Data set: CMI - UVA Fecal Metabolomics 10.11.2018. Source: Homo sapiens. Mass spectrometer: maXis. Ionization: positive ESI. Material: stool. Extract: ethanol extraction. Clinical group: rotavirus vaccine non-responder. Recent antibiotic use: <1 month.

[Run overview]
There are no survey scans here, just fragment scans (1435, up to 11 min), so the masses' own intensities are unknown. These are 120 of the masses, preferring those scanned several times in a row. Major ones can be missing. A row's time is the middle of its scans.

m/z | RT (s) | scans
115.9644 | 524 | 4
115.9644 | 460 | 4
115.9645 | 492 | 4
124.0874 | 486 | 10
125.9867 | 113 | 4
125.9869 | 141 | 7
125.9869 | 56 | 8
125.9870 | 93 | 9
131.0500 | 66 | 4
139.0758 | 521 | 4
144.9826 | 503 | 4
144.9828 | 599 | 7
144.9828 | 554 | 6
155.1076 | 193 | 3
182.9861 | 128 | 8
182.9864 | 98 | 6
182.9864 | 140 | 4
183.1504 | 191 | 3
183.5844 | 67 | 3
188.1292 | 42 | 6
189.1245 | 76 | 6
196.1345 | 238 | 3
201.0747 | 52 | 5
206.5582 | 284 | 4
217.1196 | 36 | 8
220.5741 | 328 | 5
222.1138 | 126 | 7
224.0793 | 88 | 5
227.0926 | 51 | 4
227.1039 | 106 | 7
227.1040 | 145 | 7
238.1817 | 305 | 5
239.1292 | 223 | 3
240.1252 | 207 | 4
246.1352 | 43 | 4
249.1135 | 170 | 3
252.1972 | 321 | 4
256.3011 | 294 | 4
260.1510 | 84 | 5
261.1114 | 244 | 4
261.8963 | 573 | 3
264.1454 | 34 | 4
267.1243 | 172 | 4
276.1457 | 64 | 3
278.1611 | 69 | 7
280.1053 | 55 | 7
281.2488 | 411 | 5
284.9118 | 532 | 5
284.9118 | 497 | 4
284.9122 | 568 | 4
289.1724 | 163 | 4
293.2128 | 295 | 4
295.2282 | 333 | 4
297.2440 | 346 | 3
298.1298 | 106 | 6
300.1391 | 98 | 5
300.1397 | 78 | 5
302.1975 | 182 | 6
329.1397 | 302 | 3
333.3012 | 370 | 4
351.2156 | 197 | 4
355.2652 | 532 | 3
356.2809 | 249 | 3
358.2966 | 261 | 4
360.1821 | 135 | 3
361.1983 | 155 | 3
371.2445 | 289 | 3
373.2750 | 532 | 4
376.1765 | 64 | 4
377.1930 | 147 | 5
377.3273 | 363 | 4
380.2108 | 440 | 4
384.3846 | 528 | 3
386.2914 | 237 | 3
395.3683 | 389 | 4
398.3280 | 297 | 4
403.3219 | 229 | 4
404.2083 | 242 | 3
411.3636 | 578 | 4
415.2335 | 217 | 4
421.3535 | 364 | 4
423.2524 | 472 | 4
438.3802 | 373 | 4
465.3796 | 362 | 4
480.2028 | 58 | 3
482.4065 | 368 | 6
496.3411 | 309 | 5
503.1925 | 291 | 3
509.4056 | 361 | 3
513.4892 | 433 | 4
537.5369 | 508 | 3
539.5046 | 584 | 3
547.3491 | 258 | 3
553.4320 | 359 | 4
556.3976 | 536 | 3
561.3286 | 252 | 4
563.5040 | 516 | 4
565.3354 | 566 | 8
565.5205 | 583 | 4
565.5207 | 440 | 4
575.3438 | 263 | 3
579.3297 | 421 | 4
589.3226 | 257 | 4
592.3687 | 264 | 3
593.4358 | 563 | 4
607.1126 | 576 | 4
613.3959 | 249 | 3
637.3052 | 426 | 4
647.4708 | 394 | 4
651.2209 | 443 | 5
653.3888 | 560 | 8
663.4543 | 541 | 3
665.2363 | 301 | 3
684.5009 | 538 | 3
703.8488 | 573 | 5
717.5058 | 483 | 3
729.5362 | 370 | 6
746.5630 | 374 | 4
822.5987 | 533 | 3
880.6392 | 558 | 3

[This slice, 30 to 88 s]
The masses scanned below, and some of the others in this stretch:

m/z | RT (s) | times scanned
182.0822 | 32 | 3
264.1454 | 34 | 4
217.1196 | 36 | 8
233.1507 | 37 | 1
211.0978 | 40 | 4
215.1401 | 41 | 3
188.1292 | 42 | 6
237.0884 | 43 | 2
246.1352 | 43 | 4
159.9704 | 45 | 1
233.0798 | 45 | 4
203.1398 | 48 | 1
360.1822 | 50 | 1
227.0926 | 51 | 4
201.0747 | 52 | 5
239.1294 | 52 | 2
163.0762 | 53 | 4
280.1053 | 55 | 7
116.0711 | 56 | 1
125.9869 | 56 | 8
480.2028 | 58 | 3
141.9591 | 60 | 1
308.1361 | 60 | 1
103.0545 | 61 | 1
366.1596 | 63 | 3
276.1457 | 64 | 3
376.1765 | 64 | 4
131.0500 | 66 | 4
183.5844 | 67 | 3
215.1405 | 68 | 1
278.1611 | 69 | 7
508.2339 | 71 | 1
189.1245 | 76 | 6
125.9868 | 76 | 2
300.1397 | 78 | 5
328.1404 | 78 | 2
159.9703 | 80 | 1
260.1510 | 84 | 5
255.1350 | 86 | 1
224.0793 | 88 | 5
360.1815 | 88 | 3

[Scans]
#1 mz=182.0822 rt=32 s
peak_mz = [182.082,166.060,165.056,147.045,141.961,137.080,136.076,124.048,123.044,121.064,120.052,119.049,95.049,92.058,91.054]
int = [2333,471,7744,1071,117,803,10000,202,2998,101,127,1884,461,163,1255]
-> Tyrosine, C9H11NO3, [M+H]+, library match (level 2). SMILES NC(Cc1ccc(O)cc1)C(=O)O. Compound class: Organic acids and derivatives > Carboxylic acids and derivatives.
Peaks: 182.082 C9H12NO3+ (precursor) | 165.056 C9H9O3+ (NH3 lost) | 147.045 C9H7O2+ (H2O + NH3 lost) | 136.076 C8H10NO+ (CH2O2 lost) | 123.044 C7H7O2+ (C2H5NO lost) | 119.049 C8H7O+ (CH5NO2 lost) | 95.049 C6H7O+ (C3H5NO2 lost) | 91.054 C7H7+ (C2H5NO3 lost)

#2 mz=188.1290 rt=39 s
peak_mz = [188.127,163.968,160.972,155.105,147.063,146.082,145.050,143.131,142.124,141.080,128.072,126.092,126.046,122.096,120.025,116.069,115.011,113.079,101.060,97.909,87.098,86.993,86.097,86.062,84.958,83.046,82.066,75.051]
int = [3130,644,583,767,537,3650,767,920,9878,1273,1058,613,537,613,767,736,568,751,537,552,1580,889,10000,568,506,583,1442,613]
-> C9H18NO3+; most likely C9H17NO3 as [M+H]+. No structure assigned. Likely class: Carboxylic acids and derivatives.
Peaks: 188.127 C9H18NO3+ (precursor) | 146.082 C6H12NO3+ (C3H6 lost) | 142.124 C8H16NO+ (CH2O2 lost) | 128.072 C6H10NO2+ (C3H8O lost) | 126.092 C7H12NO+ (C2H6O2 lost) | 122.096 C8H12N+ | 101.060 C5H9O2+ (C4H9NO lost) | 86.097 C5H12N+ (C4H6O3 lost) | 86.062 C4H8NO+ (C5H10O2 lost) | 82.066 C5H8N+ (C4H10O3 lost)

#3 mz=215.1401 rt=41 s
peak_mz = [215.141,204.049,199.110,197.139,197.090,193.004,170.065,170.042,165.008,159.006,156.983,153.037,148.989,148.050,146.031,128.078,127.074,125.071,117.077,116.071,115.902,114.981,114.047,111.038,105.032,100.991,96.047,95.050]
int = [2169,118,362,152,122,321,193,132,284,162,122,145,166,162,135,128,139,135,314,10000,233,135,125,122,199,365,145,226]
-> C10H19N2O3+; most likely C10H18N2O3 as [M+H]+. No structure assigned. This scan alone may not settle the call.
Peaks: 215.141 C10H19N2O3+ (precursor) | 116.071 C5H10NO2+ (C5H9NO lost)
Structure candidates for C10H18N2O3 [M+H]+, most likely first: Valylproline, CC(C)C(N)C(=O)N1CCCC1C(=O)O (0.11) | none of these (0.89)

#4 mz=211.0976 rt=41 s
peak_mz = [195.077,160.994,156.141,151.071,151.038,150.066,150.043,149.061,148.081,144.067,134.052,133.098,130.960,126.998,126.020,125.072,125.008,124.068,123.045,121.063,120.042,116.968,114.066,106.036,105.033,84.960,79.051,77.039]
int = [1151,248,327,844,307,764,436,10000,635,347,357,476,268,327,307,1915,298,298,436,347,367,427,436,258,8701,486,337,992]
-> C11H15O4+; most likely C11H14O4 as [M+H]+. No structure assigned. This scan alone may not settle the call.
Peaks: 149.061 C9H9O2+ (C2H6O2 lost) | 123.045 C7H7O2+ (C4H8O2 lost) | 105.033 C7H5O+ (C4H10O3 lost) | 77.039 C6H5+ (C5H10O4 lost)
Structure candidates for C11H14O4 [M+H]+, most likely first: 2-(2-Hydroxyethoxy)ethyl benzoate, O=C(OCCOCCO)c1ccccc1 (0.13) | none of these (0.87)

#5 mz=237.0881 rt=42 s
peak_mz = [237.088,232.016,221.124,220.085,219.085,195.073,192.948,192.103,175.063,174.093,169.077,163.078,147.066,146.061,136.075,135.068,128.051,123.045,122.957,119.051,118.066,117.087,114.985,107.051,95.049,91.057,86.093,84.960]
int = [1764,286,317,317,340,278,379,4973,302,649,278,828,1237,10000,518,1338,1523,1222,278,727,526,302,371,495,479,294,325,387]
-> Ion formula probably C11H13N2O4+.
Peaks: 237.088 C11H13N2O4+ (precursor) | 146.061 C9H8NO+ (C2H5NO3 lost) | 128.051 C9H6N+ (C2H7NO4 lost) | 123.045 C7H7O2+ (C4H6N2O2 lost) | 119.051 C8H7O+ (C3H6N2O3 lost) | 118.066 C8H8N+ (C3H5NO4 lost) | 107.051 C7H7O+ (C4H6N2O3 lost) | 95.049 C6H7O+ (C5H6N2O3 lost)

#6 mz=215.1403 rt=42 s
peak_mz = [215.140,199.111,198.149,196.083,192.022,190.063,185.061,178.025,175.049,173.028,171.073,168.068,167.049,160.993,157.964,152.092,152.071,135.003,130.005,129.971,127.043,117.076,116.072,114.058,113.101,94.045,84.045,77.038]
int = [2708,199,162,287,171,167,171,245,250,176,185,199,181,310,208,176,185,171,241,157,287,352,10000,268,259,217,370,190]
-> C10H19N2O3+; most likely C10H18N2O3 as [M+H]+. No structure assigned.
Peaks: 215.140 C10H19N2O3+ (precursor) | 116.072 C5H10NO2+ (C5H9NO lost)
Structure candidates for C10H18N2O3 [M+H]+, most likely first: Valylproline, CC(C)C(N)C(=O)N1CCCC1C(=O)O (0.14) | none of these (0.86)

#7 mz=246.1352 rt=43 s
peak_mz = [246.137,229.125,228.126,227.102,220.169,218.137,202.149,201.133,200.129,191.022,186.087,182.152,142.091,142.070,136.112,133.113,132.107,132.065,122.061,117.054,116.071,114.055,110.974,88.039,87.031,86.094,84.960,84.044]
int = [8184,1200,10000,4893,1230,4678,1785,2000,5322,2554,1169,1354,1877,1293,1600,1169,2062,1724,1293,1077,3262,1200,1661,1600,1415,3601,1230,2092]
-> Ion formula probably C11H20NO5+.

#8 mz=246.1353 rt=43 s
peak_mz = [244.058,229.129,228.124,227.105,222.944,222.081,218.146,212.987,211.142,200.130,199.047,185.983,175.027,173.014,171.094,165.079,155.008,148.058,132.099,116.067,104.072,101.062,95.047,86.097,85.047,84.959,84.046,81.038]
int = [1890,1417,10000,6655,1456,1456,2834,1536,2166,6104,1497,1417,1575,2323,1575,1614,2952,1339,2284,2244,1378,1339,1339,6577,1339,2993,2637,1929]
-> Ion formula probably C11H20NO5+. Much of the strong signal is not assigned to this ion.

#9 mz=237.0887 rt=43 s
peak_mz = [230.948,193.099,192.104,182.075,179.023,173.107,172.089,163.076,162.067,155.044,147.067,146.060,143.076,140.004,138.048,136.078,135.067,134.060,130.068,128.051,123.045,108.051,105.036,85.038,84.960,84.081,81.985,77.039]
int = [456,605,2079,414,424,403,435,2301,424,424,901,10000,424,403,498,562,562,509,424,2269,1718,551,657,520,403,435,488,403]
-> Ion formula probably C11H13N2O4+.
Peaks: 193.099 C10H13N2O2+ (CO2 lost) | 163.076 C10H11O2+ (CH2N2O2 lost) | 146.060 C9H8NO+ (C2H5NO3 lost) | 136.078 C8H10NO+ (C3H3NO3 lost) | 134.060 C8H8NO+ (C3H5NO3 lost) | 128.051 C9H6N+ (C2H7NO4 lost) | 123.045 C7H7O2+ (C4H6N2O2 lost) | 84.081 C5H10N+ (C6H3NO4 lost) | 77.039 C6H5+ (C5H8N2O4 lost)

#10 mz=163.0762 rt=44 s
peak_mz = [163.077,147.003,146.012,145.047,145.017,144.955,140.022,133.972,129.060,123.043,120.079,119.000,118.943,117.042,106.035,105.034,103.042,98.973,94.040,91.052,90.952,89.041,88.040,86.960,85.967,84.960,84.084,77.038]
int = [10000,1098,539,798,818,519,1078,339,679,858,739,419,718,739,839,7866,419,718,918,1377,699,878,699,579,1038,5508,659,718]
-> Ion formula probably C10H11O2+. Possibly formed in the source.

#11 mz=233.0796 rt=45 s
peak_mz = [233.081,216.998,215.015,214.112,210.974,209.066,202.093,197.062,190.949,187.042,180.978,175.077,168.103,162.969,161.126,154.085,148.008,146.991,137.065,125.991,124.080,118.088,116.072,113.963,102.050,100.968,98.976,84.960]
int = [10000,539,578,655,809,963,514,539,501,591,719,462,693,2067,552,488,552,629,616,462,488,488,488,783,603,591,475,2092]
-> The ion is C11H14NaO4+. Another ion of the same compound would help confirm this.

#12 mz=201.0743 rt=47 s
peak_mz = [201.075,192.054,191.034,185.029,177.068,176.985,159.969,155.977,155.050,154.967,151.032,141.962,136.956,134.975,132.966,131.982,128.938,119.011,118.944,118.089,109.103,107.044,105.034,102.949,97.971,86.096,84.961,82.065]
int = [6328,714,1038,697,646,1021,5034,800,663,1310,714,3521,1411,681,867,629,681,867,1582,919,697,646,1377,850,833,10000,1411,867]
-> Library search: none. No confident formula.

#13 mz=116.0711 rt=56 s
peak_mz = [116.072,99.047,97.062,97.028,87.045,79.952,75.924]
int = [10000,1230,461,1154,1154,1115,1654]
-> Ion formula probably C5H10NO2+.

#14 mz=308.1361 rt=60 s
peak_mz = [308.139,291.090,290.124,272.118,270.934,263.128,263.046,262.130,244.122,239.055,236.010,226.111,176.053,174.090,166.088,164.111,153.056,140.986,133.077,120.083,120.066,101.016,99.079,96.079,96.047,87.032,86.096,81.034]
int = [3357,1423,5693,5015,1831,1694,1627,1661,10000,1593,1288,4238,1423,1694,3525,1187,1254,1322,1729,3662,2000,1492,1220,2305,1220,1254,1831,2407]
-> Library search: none. No confident formula. Precursor loses H2O to 290.124, CH2O2 to 262.130, CH2O2 + H2O to 244.122. Small ions: 120.066 C4H10NO3+, 86.096 C5H12N+. Commonly read as 86.096 (leucine or isoleucine immonium), though other structures fit.

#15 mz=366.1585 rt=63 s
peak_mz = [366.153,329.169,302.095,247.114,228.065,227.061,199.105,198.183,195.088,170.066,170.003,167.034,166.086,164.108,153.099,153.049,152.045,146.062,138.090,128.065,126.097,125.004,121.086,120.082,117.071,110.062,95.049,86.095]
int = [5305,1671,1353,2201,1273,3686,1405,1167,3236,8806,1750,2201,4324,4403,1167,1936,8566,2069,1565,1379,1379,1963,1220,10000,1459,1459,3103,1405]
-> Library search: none. No confident formula. Small ions: 120.082 C8H10N+, 117.071 C9H9+. Commonly read as 120.082 (phenylalanine immonium), though other structures fit.

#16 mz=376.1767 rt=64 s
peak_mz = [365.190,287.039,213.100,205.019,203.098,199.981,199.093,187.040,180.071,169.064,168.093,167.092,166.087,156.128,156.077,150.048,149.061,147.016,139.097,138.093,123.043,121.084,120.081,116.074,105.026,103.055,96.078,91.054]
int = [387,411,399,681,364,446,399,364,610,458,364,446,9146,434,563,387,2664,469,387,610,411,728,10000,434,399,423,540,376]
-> The ion is C20H26NO6+. Likely class: Carboxylic acids and derivatives.
Peaks: 166.087 C9H12NO2+ | 149.061 C9H9O2+ | 138.093 C8H12NO+ | 120.081 C8H10N+ | 103.055 C8H7+

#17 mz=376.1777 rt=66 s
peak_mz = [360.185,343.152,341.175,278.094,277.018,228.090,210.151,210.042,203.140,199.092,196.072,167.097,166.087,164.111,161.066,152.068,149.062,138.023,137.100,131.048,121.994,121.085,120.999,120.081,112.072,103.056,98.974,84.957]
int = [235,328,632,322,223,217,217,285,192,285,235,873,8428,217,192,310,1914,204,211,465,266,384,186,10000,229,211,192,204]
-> The ion is C20H26NO6+. Likely class: Carboxylic acids and derivatives.
Peaks: 166.087 C9H12NO2+ | 149.062 C9H9O2+ | 120.081 C8H10N+

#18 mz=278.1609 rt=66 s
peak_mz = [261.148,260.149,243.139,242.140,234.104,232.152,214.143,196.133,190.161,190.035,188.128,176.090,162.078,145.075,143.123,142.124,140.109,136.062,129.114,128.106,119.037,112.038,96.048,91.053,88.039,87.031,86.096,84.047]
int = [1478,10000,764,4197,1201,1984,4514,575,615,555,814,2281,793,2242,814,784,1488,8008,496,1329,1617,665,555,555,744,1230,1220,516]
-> C12H24NO6+; most likely C12H23NO6 as [M+H]+. No structure assigned. Likely class: Carboxylic acids and derivatives.
Peaks: 260.149 C12H22NO5+ (H2O lost) | 242.140 C12H20NO4+ (2 H2O lost) | 214.143 C11H20NO3+ (CH2O2 + H2O lost) | 196.133 C11H18NO2+ | 188.128 C9H18NO3+ (C3H6O3 lost) | 162.078 C6H12NO4+ (C6H12O2 lost) | 142.124 C8H16NO+ (C4H8O5 lost) | 140.109 C8H14NO+ (C4H10O5 lost) | 136.062 C4H10NO4+ (C8H14O2 lost) | 112.038 C5H6NO2+ | 91.053 C7H7+ | 88.039 C3H6NO2+ (C9H18O4 lost) | 86.096 C5H12N+ (C7H12O6 lost)

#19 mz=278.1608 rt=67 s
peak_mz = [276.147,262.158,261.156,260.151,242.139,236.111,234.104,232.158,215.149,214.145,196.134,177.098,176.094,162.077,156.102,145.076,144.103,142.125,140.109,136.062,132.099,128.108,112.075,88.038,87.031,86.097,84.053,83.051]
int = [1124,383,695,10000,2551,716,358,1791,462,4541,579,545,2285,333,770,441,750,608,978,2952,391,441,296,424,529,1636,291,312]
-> C12H24NO6+; most likely C12H23NO6 as [M+H]+. No structure assigned.
Peaks: 260.151 C12H22NO5+ (H2O lost) | 242.139 C12H20NO4+ (2 H2O lost) | 214.145 C11H20NO3+ (CH2O2 + H2O lost) | 196.134 C11H18NO2+ | 176.094 C7H14NO4+ (C5H10O2 lost) | 156.102 C8H14NO2+ (C4H10O4 lost) | 144.103 C7H14NO2+ (C5H10O4 lost) | 140.109 C8H14NO+ (C4H10O5 lost) | 136.062 C4H10NO4+ (C8H14O2 lost) | 128.108 C7H14NO+ (C5H10O5 lost) | 86.097 C5H12N+ (C7H12O6 lost)

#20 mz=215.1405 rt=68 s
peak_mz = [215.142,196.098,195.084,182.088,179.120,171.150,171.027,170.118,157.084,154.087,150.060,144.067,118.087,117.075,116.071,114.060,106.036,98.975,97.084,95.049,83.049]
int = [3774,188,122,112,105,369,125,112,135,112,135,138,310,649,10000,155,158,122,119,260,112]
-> C10H19N2O3+; most likely C10H18N2O3 as [M+H]+. No structure assigned. Likely class: Carboxylic acids and derivatives.
Peaks: 215.142 C10H19N2O3+ (precursor) | 116.071 C5H10NO2+ (C5H9NO lost)
Structure candidates for C10H18N2O3 [M+H]+, most likely first: Valylproline, CC(C)C(N)C(=O)N1CCCC1C(=O)O (0.10) | none of these (0.90)

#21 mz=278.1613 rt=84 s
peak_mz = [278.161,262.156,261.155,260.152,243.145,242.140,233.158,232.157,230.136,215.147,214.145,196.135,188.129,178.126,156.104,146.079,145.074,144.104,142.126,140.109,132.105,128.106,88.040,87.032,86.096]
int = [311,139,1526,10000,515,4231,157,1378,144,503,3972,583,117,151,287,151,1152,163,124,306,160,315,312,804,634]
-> C12H24NO6+; most likely C12H23NO6 as [M+H]+. No structure assigned.
Peaks: 278.161 C12H24NO6+ (precursor) | 260.152 C12H22NO5+ (H2O lost) | 242.140 C12H20NO4+ (2 H2O lost) | 232.157 C11H22NO4+ (CH2O2 lost) | 214.145 C11H20NO3+ (CH2O2 + H2O lost) | 196.135 C11H18NO2+ | 86.096 C5H12N+ (C7H12O6 lost)

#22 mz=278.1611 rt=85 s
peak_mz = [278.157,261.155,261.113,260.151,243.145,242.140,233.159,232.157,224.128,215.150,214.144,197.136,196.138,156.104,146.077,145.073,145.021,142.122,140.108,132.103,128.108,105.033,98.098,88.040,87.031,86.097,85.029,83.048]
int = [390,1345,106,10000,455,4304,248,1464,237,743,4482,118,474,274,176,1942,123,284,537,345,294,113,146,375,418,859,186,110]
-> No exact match. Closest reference: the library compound, CC(C)CC(NC(C=O)C(O)C(O)C(O)CO)C(=O)O ([M+H]+ 294.1547), shifted by -15.9949 (-O). Formula C12H23NO6, [M+H]+. The formula is firmer than the structure.
Peaks: 260.151 C12H22NO5+ (H2O lost) | 242.140 C12H20NO4+ (2 H2O lost) | 232.157 C11H22NO4+ (CH2O2 lost) | 224.128 C12H18NO3+ (3 H2O lost) | 214.144 C11H20NO3+ (CH2O2 + H2O lost) | 142.122 C8H16NO+ (C4H8O5 lost) | 140.108 C8H14NO+ (C4H10O5 lost) | 132.103 C6H14NO2+ (C6H10O4 lost) | 128.108 C7H14NO+ (C5H10O5 lost) | 86.097 C5H12N+ (C7H12O6 lost) | 85.029 C4H5O2+ (C8H19NO4 lost)

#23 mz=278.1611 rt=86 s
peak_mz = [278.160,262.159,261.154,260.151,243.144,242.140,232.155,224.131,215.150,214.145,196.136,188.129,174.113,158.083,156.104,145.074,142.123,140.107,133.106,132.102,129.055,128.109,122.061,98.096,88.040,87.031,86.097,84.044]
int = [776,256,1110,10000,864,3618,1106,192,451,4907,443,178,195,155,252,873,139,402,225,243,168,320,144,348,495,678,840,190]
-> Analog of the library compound (CC(C)CC(NC(C=O)C(O)C(O)C(O)CO)C(=O)O); mass difference -15.9949, -O. Ion C12H24NO6+, neutral C12H23NO6. The link is tentative.
Peaks: 278.160 C12H24NO6+ (precursor) | 260.151 C12H22NO5+ (H2O lost) | 242.140 C12H20NO4+ (2 H2O lost) | 232.155 C11H22NO4+ (CH2O2 lost) | 224.131 C12H18NO3+ (3 H2O lost) | 214.145 C11H20NO3+ (CH2O2 + H2O lost) | 174.113 C8H16NO3+ (C4H8O3 lost) | 158.083 C7H12NO3+ (C5H12O3 lost) | 142.123 C8H16NO+ (C4H8O5 lost) | 140.107 C8H14NO+ (C4H10O5 lost) | 132.102 C6H14NO2+ (C6H10O4 lost) | 128.109 C7H14NO+ (C5H10O5 lost) | 86.097 C5H12N+ (C7H12O6 lost) | 84.044 C4H6NO+ (C8H18O5 lost)

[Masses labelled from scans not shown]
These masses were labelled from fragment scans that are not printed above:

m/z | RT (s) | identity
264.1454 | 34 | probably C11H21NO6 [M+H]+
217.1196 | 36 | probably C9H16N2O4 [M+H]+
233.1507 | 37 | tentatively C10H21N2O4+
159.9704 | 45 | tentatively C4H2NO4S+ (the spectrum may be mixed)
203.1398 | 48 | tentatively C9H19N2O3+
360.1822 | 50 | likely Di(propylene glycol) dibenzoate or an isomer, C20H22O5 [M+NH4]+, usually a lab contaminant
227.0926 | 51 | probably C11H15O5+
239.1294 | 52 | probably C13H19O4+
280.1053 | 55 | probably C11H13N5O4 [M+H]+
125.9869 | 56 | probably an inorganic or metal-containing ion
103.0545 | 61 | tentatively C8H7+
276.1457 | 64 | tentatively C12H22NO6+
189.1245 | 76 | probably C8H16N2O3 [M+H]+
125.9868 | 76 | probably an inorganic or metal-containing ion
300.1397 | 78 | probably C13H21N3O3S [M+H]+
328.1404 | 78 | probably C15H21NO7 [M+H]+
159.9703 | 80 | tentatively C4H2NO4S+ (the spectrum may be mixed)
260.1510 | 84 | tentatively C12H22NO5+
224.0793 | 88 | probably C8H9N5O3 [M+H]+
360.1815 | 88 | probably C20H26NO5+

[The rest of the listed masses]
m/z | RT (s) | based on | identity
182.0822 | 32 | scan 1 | putatively Tyrosine, C9H11NO3 [M+H]+
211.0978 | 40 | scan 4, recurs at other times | probably C11H14O4 [M+H]+ (perhaps background, or a peak's tail)
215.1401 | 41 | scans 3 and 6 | probably C10H18N2O3 [M+H]+
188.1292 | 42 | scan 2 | probably C9H17NO3 [M+H]+
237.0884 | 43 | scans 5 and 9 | tentatively C11H13N2O4+
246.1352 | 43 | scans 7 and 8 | tentatively C11H20NO5+
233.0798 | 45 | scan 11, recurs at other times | probably C11H14NaO4+ (perhaps background, or a peak's tail)
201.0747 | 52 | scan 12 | unknown
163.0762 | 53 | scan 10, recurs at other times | tentatively C10H11O2+ (perhaps background, or a peak's tail)
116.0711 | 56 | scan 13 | tentatively C5H10NO2+
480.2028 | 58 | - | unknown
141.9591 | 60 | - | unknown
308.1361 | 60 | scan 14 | unknown
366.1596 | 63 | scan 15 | unknown
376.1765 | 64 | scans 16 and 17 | C20H26NO6+
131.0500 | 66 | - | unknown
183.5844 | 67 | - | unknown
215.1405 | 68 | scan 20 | probably C10H18N2O3 [M+H]+
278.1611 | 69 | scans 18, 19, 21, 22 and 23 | probably C12H23NO6 [M+H]+
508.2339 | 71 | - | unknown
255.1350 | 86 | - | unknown